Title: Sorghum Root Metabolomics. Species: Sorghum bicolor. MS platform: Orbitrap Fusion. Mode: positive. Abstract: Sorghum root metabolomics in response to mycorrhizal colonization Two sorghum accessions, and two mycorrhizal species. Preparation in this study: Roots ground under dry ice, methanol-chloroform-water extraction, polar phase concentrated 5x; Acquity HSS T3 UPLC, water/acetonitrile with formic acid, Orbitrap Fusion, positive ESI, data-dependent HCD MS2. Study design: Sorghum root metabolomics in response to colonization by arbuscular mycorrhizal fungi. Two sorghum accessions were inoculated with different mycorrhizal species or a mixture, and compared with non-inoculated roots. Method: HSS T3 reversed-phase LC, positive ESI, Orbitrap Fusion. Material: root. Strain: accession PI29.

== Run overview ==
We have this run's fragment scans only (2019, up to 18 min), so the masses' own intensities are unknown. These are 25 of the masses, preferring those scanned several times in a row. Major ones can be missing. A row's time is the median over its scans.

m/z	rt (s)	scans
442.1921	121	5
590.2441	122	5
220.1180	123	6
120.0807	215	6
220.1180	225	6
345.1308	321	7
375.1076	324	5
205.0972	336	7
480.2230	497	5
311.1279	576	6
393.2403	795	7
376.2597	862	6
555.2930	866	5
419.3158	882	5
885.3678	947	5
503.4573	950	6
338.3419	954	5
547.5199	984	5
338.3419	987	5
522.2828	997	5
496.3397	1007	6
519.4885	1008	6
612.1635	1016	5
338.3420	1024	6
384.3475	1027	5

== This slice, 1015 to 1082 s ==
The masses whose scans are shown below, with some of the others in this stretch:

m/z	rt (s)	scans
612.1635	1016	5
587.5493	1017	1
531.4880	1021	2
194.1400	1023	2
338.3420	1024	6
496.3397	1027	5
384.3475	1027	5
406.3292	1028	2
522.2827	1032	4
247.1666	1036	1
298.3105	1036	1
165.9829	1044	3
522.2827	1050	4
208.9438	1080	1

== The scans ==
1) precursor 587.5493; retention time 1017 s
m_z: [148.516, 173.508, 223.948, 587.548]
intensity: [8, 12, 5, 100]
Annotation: Ion formula C36H72N2NaO2+; adduct and structure open. This ion alone may not settle the call.

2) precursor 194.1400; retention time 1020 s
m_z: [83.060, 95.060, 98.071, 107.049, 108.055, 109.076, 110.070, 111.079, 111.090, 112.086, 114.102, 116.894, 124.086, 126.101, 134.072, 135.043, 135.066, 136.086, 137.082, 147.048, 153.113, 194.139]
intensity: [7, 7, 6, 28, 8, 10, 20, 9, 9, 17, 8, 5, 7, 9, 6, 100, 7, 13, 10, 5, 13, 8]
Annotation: Tentative composition C9H16N5+. Much of the strong signal is not assigned to this ion.

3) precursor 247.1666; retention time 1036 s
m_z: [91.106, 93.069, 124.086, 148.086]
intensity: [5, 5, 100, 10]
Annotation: Assigned product ions: 148.086 C8H10N3+, 124.086 C6H10N3+, 93.069 C7H9+. Tentative composition C12H19N6+.

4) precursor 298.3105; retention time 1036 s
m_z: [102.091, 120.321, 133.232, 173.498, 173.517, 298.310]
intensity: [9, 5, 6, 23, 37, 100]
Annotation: Ion formula C19H40NO+; adduct and structure open. A better scan would help confirm this.

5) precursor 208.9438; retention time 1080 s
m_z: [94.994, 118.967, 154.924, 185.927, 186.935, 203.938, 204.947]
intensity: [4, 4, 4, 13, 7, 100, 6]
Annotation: Reads as inorganic or metal-containing ion.

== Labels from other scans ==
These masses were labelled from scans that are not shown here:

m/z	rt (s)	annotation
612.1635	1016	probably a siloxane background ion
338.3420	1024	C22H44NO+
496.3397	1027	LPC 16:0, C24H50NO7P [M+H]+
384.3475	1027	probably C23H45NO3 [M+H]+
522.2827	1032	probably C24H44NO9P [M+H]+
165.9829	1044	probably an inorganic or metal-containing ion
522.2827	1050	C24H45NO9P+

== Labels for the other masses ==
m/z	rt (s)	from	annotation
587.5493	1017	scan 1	probably C36H72N2NaO2+
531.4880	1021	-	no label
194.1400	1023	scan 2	tentatively C9H16N5+ (the spectrum may be mixed)
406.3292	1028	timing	probably [M+Na]+ of the molecule that gives 384.3475 (C23H45NO3)
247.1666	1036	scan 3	tentatively C12H19N6+
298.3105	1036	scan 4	probably C19H40NO+
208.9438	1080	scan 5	probably an inorganic or metal-containing ion

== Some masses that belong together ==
- At 1027 s, 2 masses probably come from one molecule, C23H45NO3: 384.3475 [M+H]+ and 406.3292 [M+Na]+.